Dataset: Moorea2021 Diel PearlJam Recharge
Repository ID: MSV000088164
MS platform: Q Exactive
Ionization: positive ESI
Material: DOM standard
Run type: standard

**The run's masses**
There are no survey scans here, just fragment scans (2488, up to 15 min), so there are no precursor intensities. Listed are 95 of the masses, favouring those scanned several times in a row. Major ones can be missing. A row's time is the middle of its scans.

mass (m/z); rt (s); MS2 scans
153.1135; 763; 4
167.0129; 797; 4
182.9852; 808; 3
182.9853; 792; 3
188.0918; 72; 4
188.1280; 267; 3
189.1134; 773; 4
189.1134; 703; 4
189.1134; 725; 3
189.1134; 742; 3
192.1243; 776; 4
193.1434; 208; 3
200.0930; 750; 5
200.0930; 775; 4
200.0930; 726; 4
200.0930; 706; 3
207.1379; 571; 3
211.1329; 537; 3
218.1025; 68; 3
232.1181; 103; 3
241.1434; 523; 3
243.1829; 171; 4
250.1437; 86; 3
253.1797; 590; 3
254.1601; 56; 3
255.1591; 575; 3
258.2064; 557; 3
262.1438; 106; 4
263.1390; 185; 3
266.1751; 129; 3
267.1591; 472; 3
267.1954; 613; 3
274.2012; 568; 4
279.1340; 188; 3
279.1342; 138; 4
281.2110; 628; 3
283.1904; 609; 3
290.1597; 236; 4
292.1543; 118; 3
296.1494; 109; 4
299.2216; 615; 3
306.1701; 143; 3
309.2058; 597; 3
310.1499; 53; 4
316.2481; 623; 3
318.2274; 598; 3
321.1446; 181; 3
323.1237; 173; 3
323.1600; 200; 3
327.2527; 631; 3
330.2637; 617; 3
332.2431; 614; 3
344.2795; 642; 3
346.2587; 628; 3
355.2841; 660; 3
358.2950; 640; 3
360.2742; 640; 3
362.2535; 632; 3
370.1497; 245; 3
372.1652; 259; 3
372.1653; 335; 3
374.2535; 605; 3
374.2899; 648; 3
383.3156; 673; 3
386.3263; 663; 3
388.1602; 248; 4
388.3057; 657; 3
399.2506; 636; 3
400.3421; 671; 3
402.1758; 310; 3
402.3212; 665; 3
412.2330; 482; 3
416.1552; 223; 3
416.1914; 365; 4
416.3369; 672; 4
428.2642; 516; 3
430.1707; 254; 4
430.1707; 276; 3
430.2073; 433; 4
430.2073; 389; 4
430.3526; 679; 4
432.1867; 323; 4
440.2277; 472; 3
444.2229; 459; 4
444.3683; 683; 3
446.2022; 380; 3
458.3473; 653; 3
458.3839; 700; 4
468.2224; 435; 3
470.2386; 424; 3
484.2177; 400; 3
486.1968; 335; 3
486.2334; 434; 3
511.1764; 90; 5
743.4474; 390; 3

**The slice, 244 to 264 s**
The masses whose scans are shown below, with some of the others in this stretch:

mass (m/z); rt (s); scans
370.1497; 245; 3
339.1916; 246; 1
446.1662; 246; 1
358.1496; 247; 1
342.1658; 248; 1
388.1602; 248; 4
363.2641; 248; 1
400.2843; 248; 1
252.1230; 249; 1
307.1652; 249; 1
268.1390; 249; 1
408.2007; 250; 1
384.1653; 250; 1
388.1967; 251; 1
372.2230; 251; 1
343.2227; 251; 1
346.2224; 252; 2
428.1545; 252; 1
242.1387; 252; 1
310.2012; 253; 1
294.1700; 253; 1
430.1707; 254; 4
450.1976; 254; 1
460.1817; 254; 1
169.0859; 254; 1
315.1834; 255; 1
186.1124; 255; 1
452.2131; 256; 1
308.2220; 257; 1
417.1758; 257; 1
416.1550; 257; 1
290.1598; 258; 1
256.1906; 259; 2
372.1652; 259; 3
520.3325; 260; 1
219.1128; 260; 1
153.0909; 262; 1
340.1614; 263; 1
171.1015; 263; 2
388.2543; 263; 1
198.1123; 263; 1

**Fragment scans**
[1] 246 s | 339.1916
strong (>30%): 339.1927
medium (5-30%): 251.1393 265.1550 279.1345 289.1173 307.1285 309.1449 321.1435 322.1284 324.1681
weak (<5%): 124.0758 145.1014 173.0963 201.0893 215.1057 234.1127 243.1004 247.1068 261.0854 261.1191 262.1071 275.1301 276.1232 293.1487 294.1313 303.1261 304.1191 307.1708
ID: Low-mass fragments fit 145.1014 C11H13+, 124.0758 C7H10NO+. No formula scored well. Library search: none.

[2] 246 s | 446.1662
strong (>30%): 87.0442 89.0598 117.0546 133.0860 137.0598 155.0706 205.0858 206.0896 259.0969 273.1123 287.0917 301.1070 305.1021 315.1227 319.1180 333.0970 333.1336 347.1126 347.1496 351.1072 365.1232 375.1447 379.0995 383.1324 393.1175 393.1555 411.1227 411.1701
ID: Ion C19H28NO11+, likely [M+NH4]+ of C19H24O11; structure open. A better scan would help confirm this. Confidence 0.77.
Assigned peaks:
- 87.0442 C4H7O2+
- 89.0598 C4H9O2+
- 117.0546 C5H9O3+
- 133.0860 C6H13O3+
- 137.0598 C8H9O2+
- 155.0706 C8H11O3+
- 205.0858 C12H13O3+
- 273.1123 C16H17O4+
- 287.0917 C16H15O5+
- 301.1070 C17H17O5+
- 305.1021 C16H17O6+
- 315.1227 C18H19O5+
- 319.1180 C17H19O6+
- 333.0970 C17H17O7+
- 333.1336 C18H21O6+
- 347.1126 C18H19O7+
- 351.1072 C17H19O8+
- 365.1232 C18H21O8+
- 393.1175 C19H21O9+ (loss of 2 H2O + NH3)

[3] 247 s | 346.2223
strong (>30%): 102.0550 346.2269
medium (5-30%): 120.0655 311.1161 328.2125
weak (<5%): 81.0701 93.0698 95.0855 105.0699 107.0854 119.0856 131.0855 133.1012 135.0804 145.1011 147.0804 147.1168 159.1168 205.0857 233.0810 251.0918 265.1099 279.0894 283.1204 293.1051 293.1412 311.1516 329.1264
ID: Mass differences fit H2O to 328.2125. Ranked ion formulas (unconfirmed): C17H32NO6+, score 0.90. Top candidate: [M+H]+ of C17H31NO6. If C17H32NO6+: assigned ions: 328.2125 C17H30NO5+, 159.1168 C12H15+, 147.1168 C11H15+, 147.0804 C10H11O+, 145.1011 C11H13+, 135.0804 C9H11O+, 133.1012 C10H13+, 131.0855 C10H11+, 120.0655 C4H10NO3+, 119.0856 C9H11+, 107.0854 C8H11+, 105.0699 C8H9+, 102.0550 C4H8NO2+, 95.0855 C7H11+, 93.0698 C7H9+, 81.0701 C6H9+. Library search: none.

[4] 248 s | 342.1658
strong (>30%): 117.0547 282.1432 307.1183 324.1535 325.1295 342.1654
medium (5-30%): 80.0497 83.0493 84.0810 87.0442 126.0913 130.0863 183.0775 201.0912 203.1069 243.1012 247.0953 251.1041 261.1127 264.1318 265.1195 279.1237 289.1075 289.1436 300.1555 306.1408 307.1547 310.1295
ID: Tentative composition C15H24N3O6+. A better scan would help confirm this.

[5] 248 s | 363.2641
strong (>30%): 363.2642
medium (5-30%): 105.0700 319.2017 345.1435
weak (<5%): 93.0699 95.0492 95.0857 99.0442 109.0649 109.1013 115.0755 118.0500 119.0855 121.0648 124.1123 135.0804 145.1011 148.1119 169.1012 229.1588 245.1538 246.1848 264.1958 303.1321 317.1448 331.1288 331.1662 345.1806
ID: Tentative composition C21H35N2O3+. Confidence 0.78.
Assigned peaks:
- 93.0699 C7H9+
- 95.0492 C6H7O+
- 95.0857 C7H11+
- 99.0442 C5H7O2+
- 105.0700 C8H9+
- 109.0649 C7H9O+
- 109.1013 C8H13+
- 115.0755 C6H11O2+
- 118.0500 C4H8NO3+
- 119.0855 C9H11+
- 121.0648 C8H9O+
- 124.1123 C8H14N+
- 135.0804 C9H11O+
- 145.1011 C11H13+
- 148.1119 C10H14N+
- 169.1012 C13H13+
- 229.1588 C16H21O+
- 245.1538 C16H21O2+
- 246.1848 C16H24NO+
- 264.1958 C16H26NO2+ (loss of C5H9NO)
- 319.2017 C18H27N2O3+ (loss of C3H8)
- 363.2642 C21H35N2O3+ precursor

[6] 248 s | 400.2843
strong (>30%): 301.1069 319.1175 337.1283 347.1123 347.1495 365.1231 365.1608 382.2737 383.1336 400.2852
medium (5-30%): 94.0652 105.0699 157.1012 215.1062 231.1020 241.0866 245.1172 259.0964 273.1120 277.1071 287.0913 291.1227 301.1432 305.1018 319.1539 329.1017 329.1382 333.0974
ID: Mass differences fit H2O to 382.2737. Low-mass fragments fit 157.1012 C12H13+, 105.0699 C8H9+, 94.0652 C6H8N+. No formula scored well. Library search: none.

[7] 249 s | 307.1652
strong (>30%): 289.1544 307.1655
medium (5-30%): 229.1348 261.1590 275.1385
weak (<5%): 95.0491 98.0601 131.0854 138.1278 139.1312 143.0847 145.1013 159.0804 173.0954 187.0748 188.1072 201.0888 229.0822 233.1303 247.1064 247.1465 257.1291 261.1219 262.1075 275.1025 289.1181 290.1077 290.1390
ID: Ion C16H23N2O4+, likely [M+H]+ of C16H22N2O4; structure open. Confidence 0.74.
Assigned peaks:
- 145.1013 C11H13+
- 257.1291 C15H17N2O2+
- 261.1590 C15H21N2O2+ (loss of CH2O2)
- 275.1385 C15H19N2O3+ (loss of CH4O)
- 289.1544 C16H21N2O3+ (loss of H2O)
- 307.1655 C16H23N2O4+ precursor

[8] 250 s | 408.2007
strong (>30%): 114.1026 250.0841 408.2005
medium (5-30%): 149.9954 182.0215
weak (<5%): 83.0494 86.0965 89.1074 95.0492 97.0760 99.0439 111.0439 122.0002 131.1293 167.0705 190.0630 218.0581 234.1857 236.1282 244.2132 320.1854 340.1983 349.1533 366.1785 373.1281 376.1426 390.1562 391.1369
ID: Low-mass fragments fit 114.1026 C5H12N3+, 97.0760 C5H9N2+, 86.0965 C5H12N+. No formula scored well. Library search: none.

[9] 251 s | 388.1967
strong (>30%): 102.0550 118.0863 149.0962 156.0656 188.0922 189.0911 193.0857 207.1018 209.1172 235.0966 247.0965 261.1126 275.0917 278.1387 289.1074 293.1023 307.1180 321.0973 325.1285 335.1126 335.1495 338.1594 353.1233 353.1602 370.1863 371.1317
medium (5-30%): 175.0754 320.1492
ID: Tentative composition C18H30NO8+. Confidence 0.66.
Assigned peaks:
- 102.0550 C4H8NO2+
- 118.0863 C5H12NO2+
- 149.0962 C10H13O+
- 156.0656 C7H10NO3+
- 175.0754 C11H11O2+
- 188.0922 C8H14NO4+
- 189.0911 C12H13O2+
- 193.0857 C11H13O3+
- 207.1018 C12H15O3+
- 209.1172 C12H17O3+
- 261.1126 C15H17O4+
- 275.0917 C15H15O5+
- 278.1387 C15H20NO4+
- 289.1074 C16H17O5+
- 293.1023 C15H17O6+
- 307.1180 C16H19O6+
- 320.1492 C17H22NO5+
- 325.1285 C16H21O7+
- 335.1495 C18H23O6+ (loss of 2 H2O + NH3)
- 338.1594 C17H24NO6+
- 353.1602 C18H25O7+ (loss of H2O + NH3)
- 370.1863 C18H28NO7+ (loss of H2O)

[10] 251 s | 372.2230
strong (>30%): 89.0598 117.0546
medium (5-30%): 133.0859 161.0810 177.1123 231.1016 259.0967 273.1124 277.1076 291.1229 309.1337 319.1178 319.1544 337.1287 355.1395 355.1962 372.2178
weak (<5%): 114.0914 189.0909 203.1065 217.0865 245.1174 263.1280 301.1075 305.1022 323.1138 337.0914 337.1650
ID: [M+NH4]+ of C15H30O9; a weak lead is COC(=O)COCCOCCOCCOCCOCCOCCO or something close to it. Confidence 0.51.
Assigned peaks:
- 89.0598 C4H9O2+
- 117.0546 C5H9O3+
- 133.0859 C6H13O3+
- 161.0810 C7H13O4+
- 177.1123 C8H17O4+
- 355.1962 C15H31O9+ (loss of NH3)
Candidates for C15H30O9 [M+NH4]+, with the chance of each:
- COC(=O)COCCOCCOCCOCCOCCOCCO 0.17
- O=C(O)CCOCCOCCOCCOCCOCCOCCO 0.04
- something else 0.79

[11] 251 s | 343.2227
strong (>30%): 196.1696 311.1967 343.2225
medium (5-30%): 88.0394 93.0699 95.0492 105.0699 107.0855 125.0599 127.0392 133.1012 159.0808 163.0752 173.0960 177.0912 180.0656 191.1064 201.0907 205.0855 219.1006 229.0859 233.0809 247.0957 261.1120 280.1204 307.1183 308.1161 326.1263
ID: Ion C17H31N2O5+, likely [M+H]+ of C17H30N2O5; structure open. A better scan would help confirm this. Confidence 0.85.
Assigned peaks:
- 88.0394 C3H6NO2+
- 93.0699 C7H9+
- 95.0492 C6H7O+
- 105.0699 C8H9+
- 107.0855 C8H11+
- 125.0599 C7H9O2+
- 127.0392 C6H7O3+
- 133.1012 C10H13+
- 159.0808 C11H11O+
- 163.0752 C10H11O2+
- 173.0960 C12H13O+
- 177.0912 C11H13O2+
- 180.0656 C9H10NO3+
- 196.1696 C12H22NO+
- 311.1967 C16H27N2O4+ (loss of CH4O)
- 343.2225 C17H31N2O5+ precursor

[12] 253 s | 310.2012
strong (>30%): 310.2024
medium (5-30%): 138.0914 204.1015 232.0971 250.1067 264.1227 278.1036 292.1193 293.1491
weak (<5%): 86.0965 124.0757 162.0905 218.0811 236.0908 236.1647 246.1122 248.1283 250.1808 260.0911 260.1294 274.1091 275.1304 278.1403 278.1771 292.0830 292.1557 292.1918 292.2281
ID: Tentative composition C17H28NO4+.

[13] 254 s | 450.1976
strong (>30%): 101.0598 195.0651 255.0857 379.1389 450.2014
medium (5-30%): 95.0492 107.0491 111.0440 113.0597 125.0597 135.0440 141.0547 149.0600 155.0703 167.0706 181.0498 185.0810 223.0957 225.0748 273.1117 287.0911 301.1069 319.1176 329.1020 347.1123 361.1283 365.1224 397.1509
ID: Tentative composition C19H32NO11+. Another ion of the same compound would help confirm this. Confidence 0.65.
Assigned peaks:
- 95.0492 C6H7O+
- 101.0598 C5H9O2+
- 107.0491 C7H7O+
- 111.0440 C6H7O2+
- 113.0597 C6H9O2+
- 125.0597 C7H9O2+
- 135.0440 C8H7O2+
- 141.0547 C7H9O3+
- 149.0600 C9H9O2+
- 155.0703 C8H11O3+
- 167.0706 C9H11O3+
- 181.0498 C9H9O4+
- 185.0810 C9H13O4+
- 195.0651 C10H11O4+
- 223.0957 C12H15O4+
- 225.0748 C11H13O5+
- 255.0857 C12H15O6+
- 273.1117 C16H17O4+
- 287.0911 C16H15O5+
- 301.1069 C17H17O5+
- 319.1176 C17H19O6+
- 347.1123 C18H19O7+
- 361.1283 C19H21O7+
- 365.1224 C18H21O8+
- 379.1389 C19H23O8+
- 450.2014 C19H32NO11+ precursor

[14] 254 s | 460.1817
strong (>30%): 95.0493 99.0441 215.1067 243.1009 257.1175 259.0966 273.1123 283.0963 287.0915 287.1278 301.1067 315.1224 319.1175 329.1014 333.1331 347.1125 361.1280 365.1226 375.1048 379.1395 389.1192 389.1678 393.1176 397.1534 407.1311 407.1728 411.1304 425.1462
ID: Ion formula C20H30NO11+; adduct and structure open. Confidence 0.99.
Assigned peaks:
- 95.0493 C6H7O+
- 99.0441 C5H7O2+
- 215.1067 C14H15O2+
- 243.1009 C15H15O3+
- 283.0963 C17H15O4+
- 287.1278 C17H19O4+
- 301.1067 C17H17O5+
- 315.1224 C18H19O5+
- 319.1175 C17H19O6+
- 329.1014 C18H17O6+
- 333.1331 C18H21O6+
- 347.1125 C18H19O7+
- 361.1280 C19H21O7+
- 365.1226 C18H21O8+
- 379.1395 C19H23O8+
- 389.1678 C17H27NO9+•
- 393.1176 C19H21O9+

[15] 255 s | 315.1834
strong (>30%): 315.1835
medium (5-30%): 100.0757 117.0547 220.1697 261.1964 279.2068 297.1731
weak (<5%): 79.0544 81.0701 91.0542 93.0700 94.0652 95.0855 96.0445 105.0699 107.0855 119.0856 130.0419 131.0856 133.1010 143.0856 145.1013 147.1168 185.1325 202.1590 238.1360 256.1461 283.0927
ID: Mass differences fit H2O to 297.1731, HCl to 279.2068. Low-mass fragments fit 147.1168 C11H15+, 145.1013 C11H13+, 143.0856 C11H11+, 133.1010 C10H13+, 131.0856 C10H11+, 119.0856 C9H11+, 107.0855 C8H11+, 105.0699 C8H9+, 100.0757 C5H10NO+, 96.0445 C5H6NO+, 95.0855 C7H11+, 94.0652 C6H8N+, 93.0700 C7H9+, 91.0542 C7H7+, 81.0701 C6H9+, 79.0544 C6H7+. Ranked ion formulas (unconfirmed): C16H28ClN2O2+, score 0.16. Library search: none.

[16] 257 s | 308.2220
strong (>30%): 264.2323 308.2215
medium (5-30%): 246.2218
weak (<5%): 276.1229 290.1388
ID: Tentative composition C18H30NO3+. Confidence 0.59.
Assigned peaks:
- 246.2218 C17H28N+ (loss of CH2O3)
- 264.2323 C17H30NO+ (loss of CO2)
- 308.2215 C18H30NO3+ precursor

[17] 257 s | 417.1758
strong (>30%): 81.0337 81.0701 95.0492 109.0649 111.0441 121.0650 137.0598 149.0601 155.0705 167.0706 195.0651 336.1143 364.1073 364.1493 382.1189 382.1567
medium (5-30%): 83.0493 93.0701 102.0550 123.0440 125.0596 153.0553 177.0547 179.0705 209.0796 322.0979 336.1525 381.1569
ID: Mass differences fit C12H20O10 to 93.0701. Low-mass fragments fit 167.0706 C9H11O3+, 155.0705 C8H11O3+, 137.0598 C8H9O2+, 125.0596 C7H9O2+, 123.0440 C7H7O2+, 121.0650 C8H9O+, 111.0441 C6H7O2+, 109.0649 C7H9O+, 102.0550 C4H8NO2+, 95.0492 C6H7O+, 93.0701 C7H9+, 83.0493 C5H7O+, 81.0701 C6H9+, 81.0337 C5H5O+. No formula scored well. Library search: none.

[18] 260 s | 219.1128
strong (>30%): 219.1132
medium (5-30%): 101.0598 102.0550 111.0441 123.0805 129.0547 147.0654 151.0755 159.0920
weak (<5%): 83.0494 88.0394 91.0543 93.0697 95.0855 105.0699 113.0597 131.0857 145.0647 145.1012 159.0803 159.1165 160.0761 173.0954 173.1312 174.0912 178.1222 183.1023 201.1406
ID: Ion C12H15N2O2+, likely [M+H]+ of C12H14N2O2; structure open. Confidence 0.85.
Assigned peaks:
- 83.0494 C5H7O+
- 88.0394 C3H6NO2+
- 91.0543 C7H7+
- 93.0697 C7H9+
- 95.0855 C7H11+
- 101.0598 C5H9O2+
- 102.0550 C4H8NO2+
- 105.0699 C8H9+
- 111.0441 C6H7O2+
- 113.0597 C6H9O2+
- 123.0805 C8H11O+ (loss of C4H4N2O)
- 131.0857 C10H11+ (loss of C2H4N2O2)
- 145.0647 C10H9O+ (loss of C2H6N2O)
- 145.1012 C11H13+ (loss of CH2N2O2)
- 151.0755 C9H11O2+ (loss of C3H4N2)
- 159.0803 C11H11O+ (loss of CH4N2O)
- 159.0920 C10H11N2+ (loss of C2H4O2)
- 160.0761 C10H10NO+ (loss of C2H5NO)
- 174.0912 C11H12NO+ (loss of CH3NO)
- 219.1132 C12H15N2O2+ precursor

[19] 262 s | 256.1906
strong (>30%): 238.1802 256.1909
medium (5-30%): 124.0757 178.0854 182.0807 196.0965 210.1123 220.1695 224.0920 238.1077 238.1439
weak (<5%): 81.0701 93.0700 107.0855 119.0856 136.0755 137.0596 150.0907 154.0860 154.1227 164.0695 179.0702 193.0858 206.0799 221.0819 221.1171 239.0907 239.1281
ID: Tentative composition C14H26NO3+.

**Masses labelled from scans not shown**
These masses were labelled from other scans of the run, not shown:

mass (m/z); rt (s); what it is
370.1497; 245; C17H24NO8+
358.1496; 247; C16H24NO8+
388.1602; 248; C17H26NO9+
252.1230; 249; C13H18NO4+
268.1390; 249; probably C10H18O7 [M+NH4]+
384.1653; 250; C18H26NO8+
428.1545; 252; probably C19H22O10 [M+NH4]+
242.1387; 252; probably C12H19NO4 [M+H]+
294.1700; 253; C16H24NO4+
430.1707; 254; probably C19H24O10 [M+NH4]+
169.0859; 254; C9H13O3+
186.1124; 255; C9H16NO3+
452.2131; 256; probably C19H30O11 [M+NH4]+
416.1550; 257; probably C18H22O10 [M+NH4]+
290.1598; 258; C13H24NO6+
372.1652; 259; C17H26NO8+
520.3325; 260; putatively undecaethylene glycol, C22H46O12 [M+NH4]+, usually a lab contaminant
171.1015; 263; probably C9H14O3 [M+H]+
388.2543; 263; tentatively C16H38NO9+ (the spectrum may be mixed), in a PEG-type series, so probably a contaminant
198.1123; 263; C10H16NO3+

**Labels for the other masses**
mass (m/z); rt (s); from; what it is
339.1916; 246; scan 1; not assigned
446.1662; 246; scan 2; probably C19H24O11 [M+NH4]+
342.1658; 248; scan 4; tentatively C15H24N3O6+
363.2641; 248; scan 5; tentatively C21H35N2O3+
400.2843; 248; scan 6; not assigned
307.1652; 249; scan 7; probably C16H22N2O4 [M+H]+
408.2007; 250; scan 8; not assigned
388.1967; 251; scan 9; tentatively C18H30NO8+
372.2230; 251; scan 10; tentatively COC(=O)COCCOCCOCCOCCOCCOCCO or an isomer, C15H30O9 [M+NH4]+, usually a lab contaminant
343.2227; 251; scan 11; probably C17H30N2O5 [M+H]+
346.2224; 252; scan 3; not assigned
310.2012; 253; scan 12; tentatively C17H28NO4+
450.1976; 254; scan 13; tentatively C19H32NO11+
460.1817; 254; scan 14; C20H30NO11+
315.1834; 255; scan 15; not assigned
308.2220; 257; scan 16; tentatively C18H30NO3+
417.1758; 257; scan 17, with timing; probably [M+H-H2O]+ of the molecule that gives 452.2131 (C19H30O11)
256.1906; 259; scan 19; tentatively C14H26NO3+
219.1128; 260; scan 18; probably C12H14N2O2 [M+H]+
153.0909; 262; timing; probably [M+H-H2O]+ of the molecule that gives 171.1015 (C9H14O3)
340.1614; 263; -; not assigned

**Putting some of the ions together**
- At 256 s, 2 masses probably come from one molecule, C19H30O11: 452.2131 [M+NH4]+ and 417.1758 [M+H-H2O]+.
- At 263 s, 2 masses probably come from one molecule, C9H14O3: 171.1015 [M+H]+ and 153.0909 [M+H-H2O]+.